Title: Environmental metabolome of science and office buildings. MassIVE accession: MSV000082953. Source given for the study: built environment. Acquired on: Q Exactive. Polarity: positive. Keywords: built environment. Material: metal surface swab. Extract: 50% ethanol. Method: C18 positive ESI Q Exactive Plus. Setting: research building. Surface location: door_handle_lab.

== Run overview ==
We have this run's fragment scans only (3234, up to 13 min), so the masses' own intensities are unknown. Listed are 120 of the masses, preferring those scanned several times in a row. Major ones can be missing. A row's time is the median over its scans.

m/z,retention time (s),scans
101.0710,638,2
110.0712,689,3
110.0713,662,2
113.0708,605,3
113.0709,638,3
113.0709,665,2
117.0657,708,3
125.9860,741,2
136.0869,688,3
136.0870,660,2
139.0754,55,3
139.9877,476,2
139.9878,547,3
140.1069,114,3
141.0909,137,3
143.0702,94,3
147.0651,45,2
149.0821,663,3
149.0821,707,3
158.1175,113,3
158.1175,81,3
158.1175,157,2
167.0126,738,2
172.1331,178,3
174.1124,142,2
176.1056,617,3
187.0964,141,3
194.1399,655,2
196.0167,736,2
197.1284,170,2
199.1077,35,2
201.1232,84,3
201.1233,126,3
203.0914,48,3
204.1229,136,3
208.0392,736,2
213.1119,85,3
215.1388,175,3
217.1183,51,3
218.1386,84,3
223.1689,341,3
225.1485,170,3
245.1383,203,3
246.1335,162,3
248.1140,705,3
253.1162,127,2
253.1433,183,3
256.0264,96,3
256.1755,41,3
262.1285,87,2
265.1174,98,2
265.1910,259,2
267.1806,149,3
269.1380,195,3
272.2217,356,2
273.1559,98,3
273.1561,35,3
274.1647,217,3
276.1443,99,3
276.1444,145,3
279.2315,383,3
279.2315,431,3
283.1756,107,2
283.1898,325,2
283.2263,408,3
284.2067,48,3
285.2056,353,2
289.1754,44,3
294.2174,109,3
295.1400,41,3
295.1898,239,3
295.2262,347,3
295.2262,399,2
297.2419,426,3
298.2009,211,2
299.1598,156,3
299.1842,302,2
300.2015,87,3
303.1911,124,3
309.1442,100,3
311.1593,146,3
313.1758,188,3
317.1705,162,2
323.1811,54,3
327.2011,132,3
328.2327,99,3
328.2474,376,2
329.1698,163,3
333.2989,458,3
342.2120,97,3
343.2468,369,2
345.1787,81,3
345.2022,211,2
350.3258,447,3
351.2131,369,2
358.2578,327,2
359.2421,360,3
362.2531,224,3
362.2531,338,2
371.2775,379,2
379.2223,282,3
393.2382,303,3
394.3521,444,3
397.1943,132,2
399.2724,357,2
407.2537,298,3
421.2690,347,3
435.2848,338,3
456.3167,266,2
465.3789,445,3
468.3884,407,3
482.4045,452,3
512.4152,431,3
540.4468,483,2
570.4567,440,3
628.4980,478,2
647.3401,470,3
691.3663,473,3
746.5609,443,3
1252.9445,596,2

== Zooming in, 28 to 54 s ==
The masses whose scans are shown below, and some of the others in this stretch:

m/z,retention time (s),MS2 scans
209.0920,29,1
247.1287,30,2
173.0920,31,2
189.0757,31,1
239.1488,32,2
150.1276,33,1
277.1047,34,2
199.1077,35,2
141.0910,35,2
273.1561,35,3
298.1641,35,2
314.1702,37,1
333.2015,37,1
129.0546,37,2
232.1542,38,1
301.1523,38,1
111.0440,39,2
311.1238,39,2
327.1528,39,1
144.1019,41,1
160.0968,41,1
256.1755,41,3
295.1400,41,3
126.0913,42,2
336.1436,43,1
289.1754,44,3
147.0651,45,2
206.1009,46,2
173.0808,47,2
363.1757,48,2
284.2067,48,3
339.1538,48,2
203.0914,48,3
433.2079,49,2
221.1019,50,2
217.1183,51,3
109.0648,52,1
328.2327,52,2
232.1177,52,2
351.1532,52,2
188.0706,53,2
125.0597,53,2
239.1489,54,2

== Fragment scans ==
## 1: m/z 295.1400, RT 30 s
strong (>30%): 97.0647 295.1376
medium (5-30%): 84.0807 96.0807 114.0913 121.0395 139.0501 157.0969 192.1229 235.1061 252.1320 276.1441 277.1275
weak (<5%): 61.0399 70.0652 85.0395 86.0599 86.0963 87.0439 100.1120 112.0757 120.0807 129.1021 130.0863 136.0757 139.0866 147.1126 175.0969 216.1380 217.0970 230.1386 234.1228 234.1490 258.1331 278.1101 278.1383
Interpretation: Formula candidates: C13H19N4O4+, score 0.88. If right, neutral C13H18N4O4, [M+H]+. If C13H19N4O4+: fragments: 234.1228 C12H16N3O2+, 217.0970 C12H13N2O2+, 157.0969 C7H13N2O2+, 147.1126 C6H15N2O2+, 139.0866 C7H11N2O+, 139.0501 C6H7N2O2+, 136.0757 C8H10NO+, 130.0863 C6H12NO2+, 129.1021 C6H13N2O+, 121.0395 C6H5N2O+, 120.0807 C8H10N+, 114.0913 C6H12NO+, 112.0757 C6H10NO+, 100.1120 C6H14N+, 97.0647 C6H9O+, 96.0807 C6H10N+, 87.0439 C4H7O2+, 86.0963 C5H12N+, 86.0599 C4H8NO+, 85.0395 C3H5N2O+, 84.0807 C5H10N+, 70.0652 C4H8N+.

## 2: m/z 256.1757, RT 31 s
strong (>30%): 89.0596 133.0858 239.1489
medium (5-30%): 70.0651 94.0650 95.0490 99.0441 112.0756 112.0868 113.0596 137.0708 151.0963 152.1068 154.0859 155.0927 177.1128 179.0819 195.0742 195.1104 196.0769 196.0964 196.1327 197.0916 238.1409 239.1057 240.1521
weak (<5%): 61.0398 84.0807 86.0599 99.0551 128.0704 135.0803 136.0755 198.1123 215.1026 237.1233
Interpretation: Tentatively pentaethylene glycol, OCCOCCOCCOCCOCCO (C10H22O6, [M+NH4]+). This scan alone may not settle the call. Estimated probability 0.55.
Peaks:
89.0596: C4H9O2+
95.0490: C6H7O+
99.0441: C5H7O2+
113.0596: C6H9O2+
133.0858: C6H13O3+
135.0803: C9H11O+
151.0963: C6H15O4+
152.1068: C9H14NO+
154.0859: C8H12NO2+
177.1128: C8H17O4+
239.1489: C10H23O6+ (loss of NH3)
Ranked candidates for C10H22O6 [M+NH4]+:
pentaethylene glycol, OCCOCCOCCOCCOCCO (55%)
something else (45%)

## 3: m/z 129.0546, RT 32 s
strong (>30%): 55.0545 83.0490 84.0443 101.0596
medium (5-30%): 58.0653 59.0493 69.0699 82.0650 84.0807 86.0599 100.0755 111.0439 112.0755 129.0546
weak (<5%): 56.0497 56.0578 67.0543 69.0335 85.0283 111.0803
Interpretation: Likely formula C6H8O3 ([M+H]+, ion C6H9O3+). This scan alone may not settle the call. Estimated probability 0.71.
Peaks:
55.0545: C4H7+ (loss of C2H2O3)
59.0493: C3H7O+ (loss of C3H2O2)
69.0335: C4H5O+ (loss of C2H4O2)
83.0490: C5H7O+ (loss of CH2O2)
101.0596: C5H9O2+ (loss of CO)
111.0439: C6H7O2+ (loss of H2O)
129.0546: precursor

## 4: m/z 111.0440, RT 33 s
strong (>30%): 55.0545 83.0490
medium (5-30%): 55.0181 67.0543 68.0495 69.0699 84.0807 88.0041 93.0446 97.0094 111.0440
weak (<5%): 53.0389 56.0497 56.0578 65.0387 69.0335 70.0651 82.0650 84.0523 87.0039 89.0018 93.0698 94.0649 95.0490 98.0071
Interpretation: Comes out with scan 3, and together they fit one molecule, C6H8O3, as [M+H]+ there and [M+H-H2O]+ here. That would make the ion C6H7O2+.
Peaks:
55.0181: C3H3O+ (loss of C3H4O)
55.0545: C4H7+ (loss of C2O2)
67.0543: C5H7+ (loss of CO2)
83.0490: C5H7O+ (loss of CO)
111.0440: precursor
Ranked candidates for C6H6O2 [M+H]+:
2-Furanacetaldehyde, O=CCc1ccco1 (39%)
Hydroquinone, Oc1ccc(O)cc1 (5%)
Resorcinol, Oc1cccc(O)c1 (4%)
2-(furan-3-yl)acetaldehyde, O=CCc1ccoc1 (3%)
something else (49%)

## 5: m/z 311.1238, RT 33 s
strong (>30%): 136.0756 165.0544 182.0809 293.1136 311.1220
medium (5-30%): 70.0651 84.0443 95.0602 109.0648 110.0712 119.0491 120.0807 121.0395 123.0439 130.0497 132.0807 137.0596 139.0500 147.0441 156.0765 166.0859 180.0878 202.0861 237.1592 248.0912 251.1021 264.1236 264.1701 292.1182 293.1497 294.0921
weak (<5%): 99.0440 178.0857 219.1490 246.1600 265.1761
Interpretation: Tentatively Glutamyltyrosine, NC(CCC(=O)NC(Cc1ccc(O)cc1)C(=O)O)C(=O)O (C14H18N2O6, [M+H]+). Estimated probability 0.52. Likely class: Carboxylic acids and derivatives.
Peaks:
70.0651: C4H8N+
84.0443: C4H6NO+
95.0602: C5H7N2+
99.0440: C5H7O2+
109.0648: C7H9O+
119.0491: C8H7O+
120.0807: C8H10N+
121.0395: C6H5N2O+
123.0439: C7H7O2+
130.0497: C5H8NO3+
132.0807: C9H10N+
136.0756: C8H10NO+
137.0596: C8H9O2+
139.0500: C6H7N2O2+
147.0441: C9H7O2+
165.0544: C9H9O3+
166.0859: C9H12NO2+
178.0857: C10H12NO2+
182.0809: C9H12NO3+
202.0861: C12H12NO2+
248.0912: C13H14NO4+ (loss of CH5NO2)
251.1021: C12H15N2O4+ (loss of C2H4O2)
293.1136: C14H17N2O5+ (loss of H2O)
311.1220: precursor
Ranked candidates for C14H18N2O6 [M+H]+:
Glutamyltyrosine, NC(CCC(=O)NC(Cc1ccc(O)cc1)C(=O)O)C(=O)O (52%)
alpha-Glutamyl-Tyrosine, NC(CCC(=O)O)C(=O)NC(Cc1ccc(O)cc1)C(=O)O (3%)
something else (45%)

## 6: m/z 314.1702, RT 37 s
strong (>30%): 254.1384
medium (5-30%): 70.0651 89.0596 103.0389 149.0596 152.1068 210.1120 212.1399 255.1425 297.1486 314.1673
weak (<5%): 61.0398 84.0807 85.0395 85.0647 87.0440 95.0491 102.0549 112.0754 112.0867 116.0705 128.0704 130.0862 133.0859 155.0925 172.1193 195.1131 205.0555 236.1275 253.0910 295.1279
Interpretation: Ion formula probably C14H24N3O5+. Estimated probability 0.60.
Peaks:
70.0651: C4H8N+
89.0596: C4H9O2+
103.0389: C4H7O3+
149.0596: C9H9O2+
152.1068: C9H14NO+
210.1120: C11H16NO3+
212.1399: C10H18N3O2+
254.1384: C13H20NO4+ (loss of CH4N2O)
314.1673: precursor

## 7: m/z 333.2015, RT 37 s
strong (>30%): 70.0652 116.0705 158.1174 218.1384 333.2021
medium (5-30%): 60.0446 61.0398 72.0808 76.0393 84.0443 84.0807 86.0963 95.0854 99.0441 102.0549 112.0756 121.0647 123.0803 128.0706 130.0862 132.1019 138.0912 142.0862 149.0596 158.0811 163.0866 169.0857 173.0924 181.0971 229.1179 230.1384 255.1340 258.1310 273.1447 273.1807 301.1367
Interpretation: Likely formula C15H28N2O6 ([M+H]+, ion C15H29N2O6+). Estimated probability 0.82.
Peaks:
60.0446: C2H6NO+
70.0652: C4H8N+
72.0808: C4H10N+
76.0393: C2H6NO2+
84.0443: C4H6NO+
84.0807: C5H10N+
86.0963: C5H12N+
95.0854: C7H11+
99.0441: C5H7O2+
102.0549: C4H8NO2+
112.0756: C6H10NO+
116.0705: C5H10NO2+
121.0647: C8H9O+
123.0803: C8H11O+
128.0706: C6H10NO2+
130.0862: C6H12NO2+
132.1019: C6H14NO2+
138.0912: C8H12NO+
142.0862: C7H12NO2+
149.0596: C9H9O2+
158.0811: C7H12NO3+
158.1174: C8H16NO2+
163.0866: C9H11N2O+
169.0857: C9H13O3+
173.0924: C7H13N2O3+
181.0971: C9H13N2O2+
218.1384: C10H20NO4+
229.1179: C10H17N2O4+
230.1384: C11H20NO4+
255.1340: C12H19N2O4+
273.1447: C12H21N2O5+ (loss of C3H8O)
273.1807: C13H25N2O4+ (loss of C2H4O2)
333.2021: precursor
Ranked candidates for C15H28N2O6 [M+H]+:
BOC-ORN(BOC)-OH, CC(C)(C)OC(=O)NCCCC(NC(=O)OC(C)(C)C)C(=O)O (37%)
something else (63%)

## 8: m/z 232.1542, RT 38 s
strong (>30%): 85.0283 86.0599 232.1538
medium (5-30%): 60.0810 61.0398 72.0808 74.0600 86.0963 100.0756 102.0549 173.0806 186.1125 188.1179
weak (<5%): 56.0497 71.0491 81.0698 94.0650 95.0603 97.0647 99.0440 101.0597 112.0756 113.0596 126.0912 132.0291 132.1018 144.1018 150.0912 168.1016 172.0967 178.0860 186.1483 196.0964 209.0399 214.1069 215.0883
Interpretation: CAR 4:0, C11H21NO4, [M+H]+; acylcarnitine by its class-specific fragments. Branching and the place of the chain on the backbone are not determined.
Peaks:
60.0810: C3H10N+
72.0808: C4H10N+
74.0600: C3H8NO+
85.0283: C4H5O2+
86.0599: C4H8NO+
86.0963: C5H12N+
94.0650: C6H8N+
100.0756: C5H10NO+
102.0549: C4H8NO2+
112.0756: C6H10NO+
144.1018: C7H14NO2+ (loss of C4H8O2)
172.0967: C8H14NO3+ (loss of C3H8O)
173.0806: C8H13O4+ (loss of C3H9N)
186.1125: C9H16NO3+ (loss of C2H6O)
232.1538: precursor

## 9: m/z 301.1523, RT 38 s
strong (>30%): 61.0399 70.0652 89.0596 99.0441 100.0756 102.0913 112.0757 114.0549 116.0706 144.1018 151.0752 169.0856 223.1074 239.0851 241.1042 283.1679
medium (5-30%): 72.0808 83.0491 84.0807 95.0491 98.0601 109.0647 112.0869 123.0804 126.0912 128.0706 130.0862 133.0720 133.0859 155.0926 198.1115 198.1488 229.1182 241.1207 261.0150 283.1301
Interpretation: Ion formula probably C15H22N2NaO3+. The call may need more than this one scan. Estimated probability 0.61.
Peaks:
70.0652: C4H8N+
72.0808: C4H10N+
83.0491: C5H7O+
84.0807: C5H10N+
95.0491: C6H7O+
98.0601: C5H8NO+
99.0441: C5H7O2+
100.0756: C5H10NO+
102.0913: C5H12NO+
109.0647: C7H9O+
112.0757: C6H10NO+
114.0549: C5H8NO2+
116.0706: C5H10NO2+
123.0804: C8H11O+
126.0912: C7H12NO+
128.0706: C6H10NO2+
130.0862: C6H12NO2+
144.1018: C7H14NO2+
151.0752: C9H11O2+
169.0856: C9H13O3+
198.1115: C10H16NO3+
198.1488: C11H20NO2+
223.1074: C11H15N2O3+ (loss of C4H7Na)
241.1207: C14H18NaO2+ (loss of CH4N2O)

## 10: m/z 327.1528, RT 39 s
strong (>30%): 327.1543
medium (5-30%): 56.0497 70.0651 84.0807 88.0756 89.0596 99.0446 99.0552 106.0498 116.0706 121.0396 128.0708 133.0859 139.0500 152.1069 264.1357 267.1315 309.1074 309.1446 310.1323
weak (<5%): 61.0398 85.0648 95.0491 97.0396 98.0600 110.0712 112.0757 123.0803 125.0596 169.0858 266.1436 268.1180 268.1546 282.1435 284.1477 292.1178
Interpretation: Losses from the precursor: HNCO to 284.1477, C2H4O2 to 267.1315. Fragments with one fitting formula: 152.1069 C9H14NO+, 133.0859 C6H13O3+, 128.0708 C6H10NO2+, 125.0596 C7H9O2+, 123.0803 C8H11O+, 116.0706 C5H10NO2+, 112.0757 C6H10NO+, 110.0712 C5H8N3+, 106.0498 C3H8NO3+, 99.0552 C4H7N2O+, 98.0600 C5H8NO+, 97.0396 C4H5N2O+, 95.0491 C6H7O+, 89.0596 C4H9O2+, 88.0756 C4H10NO+, 85.0648 C5H9O+, 84.0807 C5H10N+, 70.0651 C4H8N+, 56.0497 C3H6N+. Commonly read as 133.0859 (polyethylene glycol unit), 110.0712 (histidine immonium), 89.0596 (polyethylene glycol unit), though other structures fit.

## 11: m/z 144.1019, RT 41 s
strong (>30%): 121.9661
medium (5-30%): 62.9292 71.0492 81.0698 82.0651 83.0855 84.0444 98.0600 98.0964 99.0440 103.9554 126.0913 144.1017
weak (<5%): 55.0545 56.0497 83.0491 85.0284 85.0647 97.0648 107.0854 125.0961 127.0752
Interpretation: Composition C7H14NO2+; not identified further. Some main peaks are unassigned, so the spectrum may be mixed.

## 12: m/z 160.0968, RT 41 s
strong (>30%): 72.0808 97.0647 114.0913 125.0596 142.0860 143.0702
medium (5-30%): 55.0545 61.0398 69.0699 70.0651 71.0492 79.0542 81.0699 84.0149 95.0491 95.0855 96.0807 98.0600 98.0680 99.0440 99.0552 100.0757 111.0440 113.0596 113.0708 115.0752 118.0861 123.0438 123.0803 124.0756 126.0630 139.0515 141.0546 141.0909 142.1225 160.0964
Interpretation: Likely formula C7H13NO3 ([M+H]+, ion C7H14NO3+). Estimated probability 0.84.
Peaks:
55.0545: C4H7+
69.0699: C5H9+ (loss of C2H5NO3)
70.0651: C4H8N+ (loss of C3H6O3)
71.0492: C4H7O+ (loss of C3H7NO2)
72.0808: C4H10N+ (loss of C3H4O3)
79.0542: C6H7+
81.0699: C6H9+ (loss of CH5NO3)
95.0491: C6H7O+
96.0807: C6H10N+ (loss of CH2O2 + H2O)
97.0647: C6H9O+ (loss of CH5NO2)
98.0600: C5H8NO+ (loss of C2H6O2)
99.0440: C5H7O2+ (loss of C2H7NO)
100.0757: C5H10NO+ (loss of C2H4O2)
111.0440: C6H7O2+
113.0596: C6H9O2+ (loss of CH5NO)
114.0913: C6H12NO+ (loss of CH2O2)
115.0752: C6H11O2+ (loss of CH3NO)
118.0861: C5H12NO2+ (loss of C2H2O)
124.0756: C7H10NO+ (loss of 2 H2O)
125.0596: C7H9O2+ (loss of H2O + NH3)
142.0860: C7H12NO2+ (loss of H2O)
143.0702: C7H11O3+ (loss of NH3)
160.0964: precursor
Ranked candidates for C7H13NO3 [M+H]+:
7-amino-7-oxoheptanoic acid, NC(=O)CCCCCC(=O)O (6%)
2-amino-3-methyl-5-oxohexanoic acid, CC(=O)CC(C)C(N)C(=O)O (5%)
something else (89%)

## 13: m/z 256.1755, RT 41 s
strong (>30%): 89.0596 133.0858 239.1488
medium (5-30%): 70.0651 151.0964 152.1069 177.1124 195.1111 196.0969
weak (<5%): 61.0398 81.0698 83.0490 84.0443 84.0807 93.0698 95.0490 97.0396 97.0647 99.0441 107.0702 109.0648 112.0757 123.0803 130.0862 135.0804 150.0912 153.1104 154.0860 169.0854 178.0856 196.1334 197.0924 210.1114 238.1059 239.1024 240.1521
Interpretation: [M+NH4]+ of C10H22O6, probably pentaethylene glycol, OCCOCCOCCOCCOCCO. Estimated probability 0.87.
Peaks:
89.0596: C4H9O2+ (piece *CCOCCO)
133.0858: C6H13O3+ (piece *CCOCCOCCO)
151.0964: C6H15O4+ (piece *OCCOCCOCCO)
152.1069: C9H14NO+
177.1124: C8H17O4+ (piece *CCOCCOCCOCCO)
239.1488: C10H23O6+ (loss of NH3)
Ranked candidates for C10H22O6 [M+NH4]+:
pentaethylene glycol, OCCOCCOCCOCCOCCO (87%)
something else (13%)

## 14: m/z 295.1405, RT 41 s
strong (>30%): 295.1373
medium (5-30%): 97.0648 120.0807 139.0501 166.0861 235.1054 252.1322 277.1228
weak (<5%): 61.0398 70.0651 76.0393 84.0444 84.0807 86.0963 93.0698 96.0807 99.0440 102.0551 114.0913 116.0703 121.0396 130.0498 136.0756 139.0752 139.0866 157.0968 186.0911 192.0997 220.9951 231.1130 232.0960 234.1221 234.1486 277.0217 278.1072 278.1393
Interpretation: Fragments with one fitting formula: 157.0968 C7H13N2O2+, 139.0866 C7H11N2O+, 139.0501 C6H7N2O2+, 136.0756 C8H10NO+, 130.0498 C5H8NO3+, 120.0807 C8H10N+, 116.0703 C5H10NO2+, 114.0913 C6H12NO+, 102.0551 C4H8NO2+, 99.0440 C5H7O2+, 97.0648 C6H9O+, 96.0807 C6H10N+, 93.0698 C7H9+, 86.0963 C5H12N+, 84.0807 C5H10N+, 84.0444 C4H6NO+, 76.0393 C2H6NO2+, 70.0651 C4H8N+. Commonly read as 120.0807 (phenylalanine immonium), 86.0963 (leucine or isoleucine immonium), 84.0444 (glutamate or glutamine fragment), though other structures fit.

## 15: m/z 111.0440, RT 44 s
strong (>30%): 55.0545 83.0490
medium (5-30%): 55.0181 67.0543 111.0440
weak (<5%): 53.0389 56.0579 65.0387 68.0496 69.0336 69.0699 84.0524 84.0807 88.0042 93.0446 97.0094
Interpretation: This mass peaks at the same time as that of scan 3, and the two masses fit one molecule, C6H8O3, as [M+H]+ there and [M+H-H2O]+ here. The ion is then C6H7O2+.
Peaks:
55.0181: C3H3O+ (loss of C3H4O)
55.0545: C4H7+ (loss of C2O2)
67.0543: C5H7+ (loss of CO2)
83.0490: C5H7O+ (loss of CO)
111.0440: precursor

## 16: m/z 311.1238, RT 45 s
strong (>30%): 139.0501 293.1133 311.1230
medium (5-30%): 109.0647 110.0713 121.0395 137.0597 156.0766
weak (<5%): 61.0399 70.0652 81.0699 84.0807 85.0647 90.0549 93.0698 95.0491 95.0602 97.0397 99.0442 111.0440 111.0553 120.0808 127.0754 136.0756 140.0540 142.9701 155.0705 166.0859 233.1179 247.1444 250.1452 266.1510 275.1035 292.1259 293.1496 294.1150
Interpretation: Ion formula probably C14H19N2O6+. This scan alone may not settle the call. Estimated probability 0.78.
Peaks:
70.0652: C4H8N+
81.0699: C6H9+
85.0647: C5H9O+
90.0549: C3H8NO2+
93.0698: C7H9+
95.0491: C6H7O+
99.0442: C5H7O2+
109.0647: C7H9O+
121.0395: C6H5N2O+
127.0754: C7H11O2+
136.0756: C8H10NO+
137.0597: C8H9O2+
139.0501: C6H7N2O2+
275.1035: C14H15N2O4+ (loss of 2 H2O)
293.1133: C14H17N2O5+ (loss of H2O)
311.1230: precursor

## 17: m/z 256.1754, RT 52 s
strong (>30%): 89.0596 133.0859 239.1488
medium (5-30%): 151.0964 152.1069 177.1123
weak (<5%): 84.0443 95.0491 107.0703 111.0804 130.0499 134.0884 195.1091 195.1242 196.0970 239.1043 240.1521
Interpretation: [M+NH4]+ of C10H22O6: pentaethylene glycol, OCCOCCOCCOCCOCCO. Estimated probability 0.90.
Peaks:
89.0596: C4H9O2+ (piece *CCOCCO)
111.0804: C7H11O+
133.0859: C6H13O3+ (piece *CCOCCOCCO)
151.0964: C6H15O4+ (piece *OCCOCCOCCO)
152.1069: C9H14NO+
177.1123: C8H17O4+ (piece *CCOCCOCCOCCO)
239.1488: C10H23O6+ (loss of NH3)
Ranked candidates for C10H22O6 [M+NH4]+:
pentaethylene glycol, OCCOCCOCCOCCOCCO (90%)
something else (10%)

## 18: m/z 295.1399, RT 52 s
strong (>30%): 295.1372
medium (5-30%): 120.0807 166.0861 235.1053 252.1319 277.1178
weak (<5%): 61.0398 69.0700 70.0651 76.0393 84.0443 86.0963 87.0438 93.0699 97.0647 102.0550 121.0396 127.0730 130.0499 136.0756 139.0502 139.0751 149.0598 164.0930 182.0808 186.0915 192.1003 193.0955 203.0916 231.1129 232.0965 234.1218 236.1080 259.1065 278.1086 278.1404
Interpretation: Fragments with one fitting formula: 164.0930 C7H10N5+, 139.0502 C6H7N2O2+, 136.0756 C8H10NO+, 130.0499 C5H8NO3+, 120.0807 C8H10N+, 102.0550 C4H8NO2+, 97.0647 C6H9O+, 86.0963 C5H12N+, 84.0443 C4H6NO+, 76.0393 C2H6NO2+, 70.0651 C4H8N+, 69.0700 C5H9+. Commonly read as 120.0807 (phenylalanine immonium), 86.0963 (leucine or isoleucine immonium), 84.0443 (glutamate or glutamine fragment), though other structures fit.

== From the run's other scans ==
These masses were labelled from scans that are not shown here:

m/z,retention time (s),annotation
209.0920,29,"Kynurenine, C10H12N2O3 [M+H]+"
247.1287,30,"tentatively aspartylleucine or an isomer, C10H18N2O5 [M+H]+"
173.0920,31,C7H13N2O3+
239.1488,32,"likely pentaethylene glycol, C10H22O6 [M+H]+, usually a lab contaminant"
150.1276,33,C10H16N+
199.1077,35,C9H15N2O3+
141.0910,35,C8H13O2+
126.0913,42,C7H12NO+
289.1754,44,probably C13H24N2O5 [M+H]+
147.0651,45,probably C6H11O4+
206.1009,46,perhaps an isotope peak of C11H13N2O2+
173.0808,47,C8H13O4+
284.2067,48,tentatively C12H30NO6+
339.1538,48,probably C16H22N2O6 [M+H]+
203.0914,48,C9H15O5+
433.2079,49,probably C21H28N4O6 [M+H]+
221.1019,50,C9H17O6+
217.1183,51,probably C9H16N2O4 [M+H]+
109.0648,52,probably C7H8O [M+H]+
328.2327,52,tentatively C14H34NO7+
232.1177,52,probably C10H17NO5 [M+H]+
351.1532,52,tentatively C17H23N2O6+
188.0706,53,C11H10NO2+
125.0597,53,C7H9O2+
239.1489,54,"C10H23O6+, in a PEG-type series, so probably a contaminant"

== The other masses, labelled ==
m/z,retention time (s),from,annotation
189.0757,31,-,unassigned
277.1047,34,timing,"probably [M+K]+ of the molecule that gives 239.1488 (likely pentaethylene glycol), usually a lab contaminant"
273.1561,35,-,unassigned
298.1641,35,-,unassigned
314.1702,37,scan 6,tentatively C14H24N3O5+
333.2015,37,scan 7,probably C15H28N2O6 [M+H]+
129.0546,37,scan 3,probably C6H8O3 [M+H]+
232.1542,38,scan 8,"CAR 4:0, C11H21NO4 [M+H]+"
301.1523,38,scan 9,tentatively C15H22N2NaO3+
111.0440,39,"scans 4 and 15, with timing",probably [M+H-H2O]+ of the molecule that gives 129.0546 (C6H8O3)
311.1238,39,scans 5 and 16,"tentatively Glutamyltyrosine, C14H18N2O6 [M+H]+"
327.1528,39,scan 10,unassigned
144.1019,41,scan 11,probably C7H14NO2+ (the spectrum may be mixed)
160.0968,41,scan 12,probably C7H13NO3 [M+H]+
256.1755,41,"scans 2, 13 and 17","likely pentaethylene glycol, C10H22O6 [M+NH4]+, usually a lab contaminant"
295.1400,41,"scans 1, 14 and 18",unassigned
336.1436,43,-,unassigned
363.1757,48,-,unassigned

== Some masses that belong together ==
- At 32 s, 2 masses probably come from one molecule, likely pentaethylene glycol (C10H22O6), usually a lab contaminant: 239.1488 [M+H]+ and 277.1047 [M+K]+.
- At 37 s, 2 masses probably come from one molecule, C6H8O3: 129.0546 [M+H]+ and 111.0440 [M+H-H2O]+.